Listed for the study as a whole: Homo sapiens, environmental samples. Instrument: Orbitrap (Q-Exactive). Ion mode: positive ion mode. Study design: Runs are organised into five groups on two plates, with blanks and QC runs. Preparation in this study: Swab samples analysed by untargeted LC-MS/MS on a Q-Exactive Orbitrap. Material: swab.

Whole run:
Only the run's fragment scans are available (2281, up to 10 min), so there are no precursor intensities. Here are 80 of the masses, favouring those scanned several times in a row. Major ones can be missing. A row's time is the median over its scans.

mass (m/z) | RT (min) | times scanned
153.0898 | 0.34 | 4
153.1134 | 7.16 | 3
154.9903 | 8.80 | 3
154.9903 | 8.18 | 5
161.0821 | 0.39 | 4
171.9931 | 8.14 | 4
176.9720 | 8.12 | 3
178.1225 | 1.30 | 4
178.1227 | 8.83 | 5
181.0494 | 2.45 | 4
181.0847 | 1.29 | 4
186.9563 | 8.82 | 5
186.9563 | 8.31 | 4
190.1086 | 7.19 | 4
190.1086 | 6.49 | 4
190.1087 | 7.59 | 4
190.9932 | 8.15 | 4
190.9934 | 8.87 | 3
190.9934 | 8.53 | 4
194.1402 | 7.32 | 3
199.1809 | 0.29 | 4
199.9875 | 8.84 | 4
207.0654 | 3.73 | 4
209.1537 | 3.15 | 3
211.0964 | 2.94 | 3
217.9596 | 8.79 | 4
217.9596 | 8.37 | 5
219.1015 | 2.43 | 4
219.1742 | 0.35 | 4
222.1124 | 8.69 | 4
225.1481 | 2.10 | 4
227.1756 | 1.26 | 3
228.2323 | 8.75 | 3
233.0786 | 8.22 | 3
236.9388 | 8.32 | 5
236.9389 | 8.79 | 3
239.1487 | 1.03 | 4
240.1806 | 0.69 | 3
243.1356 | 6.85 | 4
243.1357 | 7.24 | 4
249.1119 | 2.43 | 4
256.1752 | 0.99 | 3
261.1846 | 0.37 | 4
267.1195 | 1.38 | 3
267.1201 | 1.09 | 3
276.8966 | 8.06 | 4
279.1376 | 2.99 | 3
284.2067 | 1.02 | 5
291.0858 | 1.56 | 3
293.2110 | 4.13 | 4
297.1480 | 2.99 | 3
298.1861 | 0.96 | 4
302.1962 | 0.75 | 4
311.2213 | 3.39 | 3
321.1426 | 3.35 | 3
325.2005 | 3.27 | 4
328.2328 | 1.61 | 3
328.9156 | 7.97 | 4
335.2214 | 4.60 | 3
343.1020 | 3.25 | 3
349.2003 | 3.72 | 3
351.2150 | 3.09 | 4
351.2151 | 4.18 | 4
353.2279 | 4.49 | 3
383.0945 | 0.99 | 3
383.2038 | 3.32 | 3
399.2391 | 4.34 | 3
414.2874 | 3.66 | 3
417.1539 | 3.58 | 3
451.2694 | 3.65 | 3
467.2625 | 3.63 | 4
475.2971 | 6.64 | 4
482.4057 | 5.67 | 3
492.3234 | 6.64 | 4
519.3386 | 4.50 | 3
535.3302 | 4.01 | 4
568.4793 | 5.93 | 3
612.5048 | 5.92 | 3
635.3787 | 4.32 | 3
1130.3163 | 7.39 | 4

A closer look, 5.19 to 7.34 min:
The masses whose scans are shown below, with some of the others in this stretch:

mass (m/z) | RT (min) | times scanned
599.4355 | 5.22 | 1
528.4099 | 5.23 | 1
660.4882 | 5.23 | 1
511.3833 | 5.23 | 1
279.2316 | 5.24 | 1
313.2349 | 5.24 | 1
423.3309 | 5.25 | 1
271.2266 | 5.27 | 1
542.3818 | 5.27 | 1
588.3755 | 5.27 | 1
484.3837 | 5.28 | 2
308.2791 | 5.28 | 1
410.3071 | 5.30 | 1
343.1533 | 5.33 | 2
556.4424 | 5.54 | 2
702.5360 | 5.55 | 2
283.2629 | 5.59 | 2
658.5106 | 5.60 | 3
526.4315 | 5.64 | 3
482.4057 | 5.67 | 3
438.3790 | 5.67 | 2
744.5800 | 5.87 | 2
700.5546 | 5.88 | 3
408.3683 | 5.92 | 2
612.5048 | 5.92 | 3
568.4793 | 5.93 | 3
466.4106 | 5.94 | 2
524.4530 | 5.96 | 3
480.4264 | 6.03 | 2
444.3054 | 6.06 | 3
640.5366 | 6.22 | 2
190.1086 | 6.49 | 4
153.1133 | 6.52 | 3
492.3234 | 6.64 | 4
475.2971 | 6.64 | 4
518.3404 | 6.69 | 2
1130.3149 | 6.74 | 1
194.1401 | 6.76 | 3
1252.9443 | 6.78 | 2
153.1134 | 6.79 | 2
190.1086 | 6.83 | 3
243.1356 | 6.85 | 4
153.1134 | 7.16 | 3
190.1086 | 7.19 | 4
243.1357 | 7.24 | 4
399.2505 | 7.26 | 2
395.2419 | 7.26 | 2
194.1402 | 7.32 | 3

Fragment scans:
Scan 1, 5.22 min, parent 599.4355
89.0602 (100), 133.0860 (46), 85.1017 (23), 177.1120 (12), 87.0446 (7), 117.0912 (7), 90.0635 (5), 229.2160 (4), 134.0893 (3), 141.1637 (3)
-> Tentatively CCCCCCCCCCOCCOCCOCCOCCOCCOCCOCCOCCOCCOCCO or a related isomer (C30H62O11, [M+H]+). Estimated probability 0.58. Likely class: Organooxygen compounds.
Assigned peaks: m/z 177.1120 C8H17O4+ | m/z 117.0912 C6H13O2+ | m/z 89.0602 C4H9O2+ | m/z 87.0446 C4H7O2+ | m/z 85.1017 C6H13+

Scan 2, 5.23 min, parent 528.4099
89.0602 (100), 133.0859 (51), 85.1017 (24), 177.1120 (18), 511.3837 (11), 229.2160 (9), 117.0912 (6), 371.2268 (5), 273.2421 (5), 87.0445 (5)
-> Tentatively CCCCCCCCCCOCCOCCOCCOCCOCCOCCOCCOCCO or a related isomer (C26H54O9, [M+NH4]+). Estimated probability 0.57. Likely class: Organooxygen compounds.
Assigned peaks: m/z 511.3837 C26H55O9+ (NH3 lost) | m/z 371.2268 C16H35O9+ (C10H23N lost) | m/z 273.2421 C16H33O3+ | m/z 229.2160 C14H29O2+ | m/z 177.1120 C8H17O4+ | m/z 117.0912 C6H13O2+ | m/z 89.0602 C4H9O2+ | m/z 87.0445 C4H7O2+ | m/z 85.1017 C6H13+

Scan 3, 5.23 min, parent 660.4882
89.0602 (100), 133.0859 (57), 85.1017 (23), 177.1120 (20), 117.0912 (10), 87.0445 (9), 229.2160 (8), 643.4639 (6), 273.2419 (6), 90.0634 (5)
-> Tentatively CCCCCCCCCCOCCOCCOCCOCCOCCOCCOCCOCCOCCOCCOCCO or a related isomer (C32H66O12, [M+NH4]+). Estimated probability 0.58. Likely class: Organooxygen compounds.
Assigned peaks: m/z 643.4639 C32H67O12+ (NH3 lost) | m/z 273.2419 C16H33O3+ | m/z 229.2160 C14H29O2+ | m/z 177.1120 C8H17O4+ | m/z 117.0912 C6H13O2+ | m/z 89.0602 C4H9O2+ | m/z 87.0445 C4H7O2+ | m/z 85.1017 C6H13+

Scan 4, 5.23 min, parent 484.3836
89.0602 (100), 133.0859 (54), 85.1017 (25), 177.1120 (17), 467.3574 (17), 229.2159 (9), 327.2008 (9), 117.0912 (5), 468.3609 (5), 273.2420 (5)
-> Tentatively CCCCCCCCCCOCCOCCOCCOCCOCCOCCOCCO or a related isomer (C24H50O8, [M+NH4]+). Estimated probability 0.51. Likely class: Organooxygen compounds.
Assigned peaks: m/z 467.3574 C24H51O8+ (NH3 lost) | m/z 327.2008 C14H31O8+ (C10H23N lost) | m/z 229.2159 C14H29O2+ | m/z 177.1120 C8H17O4+ | m/z 117.0912 C6H13O2+ | m/z 89.0602 C4H9O2+ | m/z 85.1017 C6H13+

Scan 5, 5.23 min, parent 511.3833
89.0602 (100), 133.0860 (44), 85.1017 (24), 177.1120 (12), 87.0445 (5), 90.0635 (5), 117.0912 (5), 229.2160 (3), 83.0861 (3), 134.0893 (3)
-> Appears at about the same time as scan 2, and together they fit one molecule, C26H54O9, as [M+NH4]+ there and [M+H]+ here. Tentatively CCCCCCCCCCOCCOCCOCCOCCOCCOCCOCCOCCO or a related isomer (C26H54O9, [M+H]+). Estimated probability 0.61. Likely class: Organooxygen compounds.
Assigned peaks: m/z 177.1120 C8H17O4+ | m/z 117.0912 C6H13O2+ | m/z 89.0602 C4H9O2+ | m/z 87.0445 C4H7O2+ | m/z 85.1017 C6H13+

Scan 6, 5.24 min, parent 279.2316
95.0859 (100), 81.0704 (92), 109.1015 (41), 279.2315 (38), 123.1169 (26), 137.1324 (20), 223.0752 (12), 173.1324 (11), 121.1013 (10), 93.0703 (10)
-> Likely the lipid FA 18:3 (C18H30O2, [M+H]+). Estimated probability 0.83.
Assigned peaks: m/z 279.2315 C18H31O2+ (precursor) | m/z 137.1324 C10H17+ (C8H14O2 lost) | m/z 123.1169 C9H15+ (C9H16O2 lost) | m/z 121.1013 C9H13+ (C9H18O2 lost) | m/z 109.1015 C8H13+ (C10H18O2 lost) | m/z 95.0859 C7H11+ (C11H20O2 lost) | m/z 93.0703 C7H9+ (C11H22O2 lost) | m/z 81.0704 C6H9+ (C12H22O2 lost)

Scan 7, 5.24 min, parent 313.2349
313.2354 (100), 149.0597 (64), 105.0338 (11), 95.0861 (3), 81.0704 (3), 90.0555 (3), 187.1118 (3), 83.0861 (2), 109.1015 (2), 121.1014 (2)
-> Composition C16H34NaO4+; not identified further. This ion alone may not settle the call.

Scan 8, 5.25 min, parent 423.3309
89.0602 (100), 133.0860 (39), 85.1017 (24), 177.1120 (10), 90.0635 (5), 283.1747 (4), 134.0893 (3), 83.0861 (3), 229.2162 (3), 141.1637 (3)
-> Tentatively CCCCCCCCCCOCCOCCOCCOCCOCCOCCO or a related isomer (C22H46O7, [M+H]+). Estimated probability 0.63. Likely class: Organooxygen compounds.
Assigned peaks: m/z 283.1747 C12H27O7+ (C10H20 lost) | m/z 177.1120 C8H17O4+ | m/z 89.0602 C4H9O2+ | m/z 85.1017 C6H13+

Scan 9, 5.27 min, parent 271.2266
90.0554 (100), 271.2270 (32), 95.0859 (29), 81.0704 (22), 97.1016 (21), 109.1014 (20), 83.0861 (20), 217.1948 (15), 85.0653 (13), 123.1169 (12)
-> Likely formula C16H30O3 ([M+H]+, ion C16H31O3+). Estimated probability 0.87.
Assigned peaks: m/z 271.2270 C16H31O3+ (precursor) | m/z 217.1948 C16H25+ (3 H2O lost) | m/z 123.1169 C9H15+ (C7H16O3 lost) | m/z 109.1014 C8H13+ (C8H18O3 lost) | m/z 97.1016 C7H13+ (C9H18O3 lost) | m/z 95.0859 C7H11+ (C9H20O3 lost) | m/z 85.0653 C5H9O+ (C11H22O2 lost) | m/z 83.0861 C6H11+ (C10H20O3 lost) | m/z 81.0704 C6H9+ (C10H22O3 lost)

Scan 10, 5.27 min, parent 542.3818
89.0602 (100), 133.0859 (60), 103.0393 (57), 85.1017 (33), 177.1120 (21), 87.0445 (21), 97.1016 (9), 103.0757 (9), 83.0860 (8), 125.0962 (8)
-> Small ions: 125.0962 C8H13O+, 103.0757 C5H11O2+, 103.0393 C4H7O3+, 97.1016 C7H13+, 89.0602 C4H9O2+, 87.0445 C4H7O2+, 85.1017 C6H13+, 83.0860 C6H11+. Commonly read as 89.0602 (polyethylene glycol unit), though other structures fit. No formula scored well. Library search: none.

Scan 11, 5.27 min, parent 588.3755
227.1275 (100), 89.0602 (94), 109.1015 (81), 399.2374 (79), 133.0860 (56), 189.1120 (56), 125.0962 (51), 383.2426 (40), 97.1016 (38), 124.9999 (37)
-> Best ion formula, uncertain: C30H54NO10+.
Assigned peaks: m/z 399.2374 C21H35O7+ (C9H19NO3 lost) | m/z 383.2426 C21H35O6+ | m/z 227.1275 C12H19O4+ | m/z 189.1120 C9H17O4+ | m/z 125.0962 C8H13O+ | m/z 109.1015 C8H13+ | m/z 97.1016 C7H13+ | m/z 89.0602 C4H9O2+

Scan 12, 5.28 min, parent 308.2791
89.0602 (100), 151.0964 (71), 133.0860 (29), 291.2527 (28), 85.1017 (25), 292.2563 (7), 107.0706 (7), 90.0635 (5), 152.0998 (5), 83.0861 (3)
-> Tentatively 2-[2-(2-decoxyethoxy)ethoxy]ethanol, CCCCCCCCCCOCCOCCOCCO or a related isomer (C16H34O4, [M+NH4]+). Estimated probability 0.56. Likely class: Organooxygen compounds.
Assigned peaks: m/z 291.2527 C16H35O4+ (NH3 lost) | m/z 151.0964 C6H15O4+ (C10H23N lost) | m/z 107.0706 C4H11O3+ | m/z 85.1017 C6H13+

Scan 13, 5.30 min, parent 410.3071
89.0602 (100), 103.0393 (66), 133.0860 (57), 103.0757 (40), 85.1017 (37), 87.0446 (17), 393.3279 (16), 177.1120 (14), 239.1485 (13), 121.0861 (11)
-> Small ions: 121.0861 C5H13O3+, 103.0757 C5H11O2+, 103.0393 C4H7O3+, 89.0602 C4H9O2+, 87.0446 C4H7O2+, 85.1017 C6H13+. Commonly read as 89.0602 (polyethylene glycol unit), though other structures fit. No formula scored well. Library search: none.

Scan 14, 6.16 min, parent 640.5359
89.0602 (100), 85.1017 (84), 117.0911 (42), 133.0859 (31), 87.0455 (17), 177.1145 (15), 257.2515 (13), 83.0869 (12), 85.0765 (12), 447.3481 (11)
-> Best ion formula, uncertain: C34H74NO9+. Estimated probability 0.61.
Chance of each structure for C34H70O9 [M+NH4]+: CCCCCCCCCCCCCOCC(C)OCC(C)OCC(C)OCC(C)OCC(C)OCCOCCOCCO: 7% | CCCCCCCCCCCCOCC(C)OCC(C)OCC(C)OCC(C)OCC(C)OCC(C)OCCOCCO: 5% | CCCCCCCCCCCCCCOCC(C)OCC(C)OCC(C)OCC(C)OCCOCCOCCOCCO: 5% | other: 83%
Assigned peaks: m/z 117.0911 C6H13O2+ | m/z 85.1017 C6H13+

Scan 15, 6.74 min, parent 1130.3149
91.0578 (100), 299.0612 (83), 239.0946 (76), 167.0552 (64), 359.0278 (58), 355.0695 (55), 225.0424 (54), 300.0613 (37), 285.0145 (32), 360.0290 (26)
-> Reads as siloxane background ion. Estimated probability 0.95.

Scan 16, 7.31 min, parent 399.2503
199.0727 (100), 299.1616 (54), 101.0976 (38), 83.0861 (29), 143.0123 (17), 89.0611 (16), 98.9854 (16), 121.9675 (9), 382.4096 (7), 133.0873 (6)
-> Likely Tri(butoxyethyl)phosphate, CCCCOCCOP(=O)(OCCOCCCC)OCCOCCCC (C18H39O7P, [M+H]+). Estimated probability 0.85. Likely class: Organic phosphoric acids and derivatives. This scan alone may not settle the call.
Chance of each structure for C18H39O7P [M+H]+: Tri(butoxyethyl)phosphate, CCCCOCCOP(=O)(OCCOCCCC)OCCOCCCC: 85% | other: 15%
Assigned peaks: m/z 299.1616 C12H28O6P+ from *OP(=O)(OCCOCCCC)OCCOCCCC | m/z 199.0727 C6H16O5P+ | m/z 83.0861 C6H11+

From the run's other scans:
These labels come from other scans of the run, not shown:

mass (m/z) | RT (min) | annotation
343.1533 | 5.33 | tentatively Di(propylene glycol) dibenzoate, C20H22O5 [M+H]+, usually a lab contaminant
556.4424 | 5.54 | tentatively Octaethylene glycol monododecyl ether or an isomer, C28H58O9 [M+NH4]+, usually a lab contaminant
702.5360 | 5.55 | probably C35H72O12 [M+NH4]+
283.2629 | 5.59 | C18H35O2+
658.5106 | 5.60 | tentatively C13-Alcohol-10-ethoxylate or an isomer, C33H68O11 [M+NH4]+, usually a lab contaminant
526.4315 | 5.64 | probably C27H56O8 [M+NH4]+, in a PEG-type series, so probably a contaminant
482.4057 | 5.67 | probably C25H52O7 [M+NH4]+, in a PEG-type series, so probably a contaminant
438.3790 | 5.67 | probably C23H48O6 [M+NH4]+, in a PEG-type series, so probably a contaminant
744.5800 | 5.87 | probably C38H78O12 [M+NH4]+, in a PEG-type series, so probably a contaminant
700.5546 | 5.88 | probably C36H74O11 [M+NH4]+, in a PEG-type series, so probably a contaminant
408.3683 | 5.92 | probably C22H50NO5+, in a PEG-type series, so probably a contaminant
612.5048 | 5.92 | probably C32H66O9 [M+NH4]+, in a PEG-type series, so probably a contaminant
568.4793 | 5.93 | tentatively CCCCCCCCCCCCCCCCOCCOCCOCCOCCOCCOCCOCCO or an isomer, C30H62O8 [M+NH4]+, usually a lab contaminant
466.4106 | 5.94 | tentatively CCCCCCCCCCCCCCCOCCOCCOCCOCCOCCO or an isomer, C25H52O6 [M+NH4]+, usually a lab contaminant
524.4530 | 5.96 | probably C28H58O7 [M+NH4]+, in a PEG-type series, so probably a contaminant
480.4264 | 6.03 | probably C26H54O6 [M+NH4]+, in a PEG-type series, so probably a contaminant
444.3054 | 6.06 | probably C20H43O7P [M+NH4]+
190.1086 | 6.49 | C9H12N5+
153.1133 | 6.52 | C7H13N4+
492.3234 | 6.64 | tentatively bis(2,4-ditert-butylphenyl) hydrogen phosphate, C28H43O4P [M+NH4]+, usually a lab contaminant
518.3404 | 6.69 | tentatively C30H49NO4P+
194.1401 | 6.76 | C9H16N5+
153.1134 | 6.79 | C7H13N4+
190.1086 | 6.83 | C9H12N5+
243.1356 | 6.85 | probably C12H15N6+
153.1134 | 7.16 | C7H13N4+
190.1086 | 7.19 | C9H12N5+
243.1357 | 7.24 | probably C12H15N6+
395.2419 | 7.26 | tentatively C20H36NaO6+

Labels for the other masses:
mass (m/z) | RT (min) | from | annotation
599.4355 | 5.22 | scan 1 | tentatively CCCCCCCCCCOCCOCCOCCOCCOCCOCCOCCOCCOCCOCCO or an isomer, C30H62O11 [M+H]+, usually a lab contaminant
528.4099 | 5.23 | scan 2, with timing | probably [M+NH4]+ of the molecule that gives 511.3833 (tentatively CCCCCCCCCCOCCOCCOCCOCCOCCOCCOCCOCCO or an isomer), usually a lab contaminant
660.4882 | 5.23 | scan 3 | tentatively CCCCCCCCCCOCCOCCOCCOCCOCCOCCOCCOCCOCCOCCOCCO or an isomer, C32H66O12 [M+NH4]+, usually a lab contaminant
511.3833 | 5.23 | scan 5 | tentatively CCCCCCCCCCOCCOCCOCCOCCOCCOCCOCCOCCO or an isomer, C26H54O9 [M+H]+, usually a lab contaminant
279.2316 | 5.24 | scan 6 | likely FA 18:3, C18H30O2 [M+H]+
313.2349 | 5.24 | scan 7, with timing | probably [M+Na]+ of the molecule that gives 308.2791 (tentatively 2-[2-(2-decoxyethoxy)ethoxy]ethanol or an isomer), usually a lab contaminant
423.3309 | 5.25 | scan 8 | tentatively CCCCCCCCCCOCCOCCOCCOCCOCCOCCO or an isomer, C22H46O7 [M+H]+, usually a lab contaminant
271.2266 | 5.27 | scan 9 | probably C16H30O3 [M+H]+
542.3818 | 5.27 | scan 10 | not assigned
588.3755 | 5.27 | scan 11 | tentatively C30H54NO10+
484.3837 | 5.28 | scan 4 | tentatively CCCCCCCCCCOCCOCCOCCOCCOCCOCCOCCO or an isomer, C24H50O8 [M+NH4]+, usually a lab contaminant
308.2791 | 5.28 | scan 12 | tentatively 2-[2-(2-decoxyethoxy)ethoxy]ethanol or an isomer, C16H34O4 [M+NH4]+, usually a lab contaminant
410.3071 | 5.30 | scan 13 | not assigned
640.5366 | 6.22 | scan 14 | tentatively C34H74NO9+
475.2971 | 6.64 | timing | probably [M+H]+ of the molecule that gives 492.3234 (C28H43O4P), usually a lab contaminant
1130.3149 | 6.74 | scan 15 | probably a siloxane background ion
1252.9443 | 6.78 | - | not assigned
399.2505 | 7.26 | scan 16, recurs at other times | likely Tri(butoxyethyl)phosphate, C18H39O7P [M+H]+, usually a lab contaminant (perhaps background, or a peak's tail)
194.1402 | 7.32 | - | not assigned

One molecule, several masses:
- At 5.23 min, 2 masses probably come from one molecule, tentatively CCCCCCCCCCOCCOCCOCCOCCOCCOCCOCCOCCO or an isomer (C26H54O9), usually a lab contaminant: 511.3833 [M+H]+ and 528.4099 [M+NH4]+.
- At 5.28 min, 2 masses probably come from one molecule, tentatively 2-[2-(2-decoxyethoxy)ethoxy]ethanol or an isomer (C16H34O4), usually a lab contaminant: 308.2791 [M+NH4]+ and 313.2349 [M+Na]+.
- At 6.64 min, 2 masses probably come from one molecule, tentatively bis(2,4-ditert-butylphenyl) hydrogen phosphate (C28H43O4P), usually a lab contaminant: 492.3234 [M+NH4]+ and 475.2971 [M+H]+.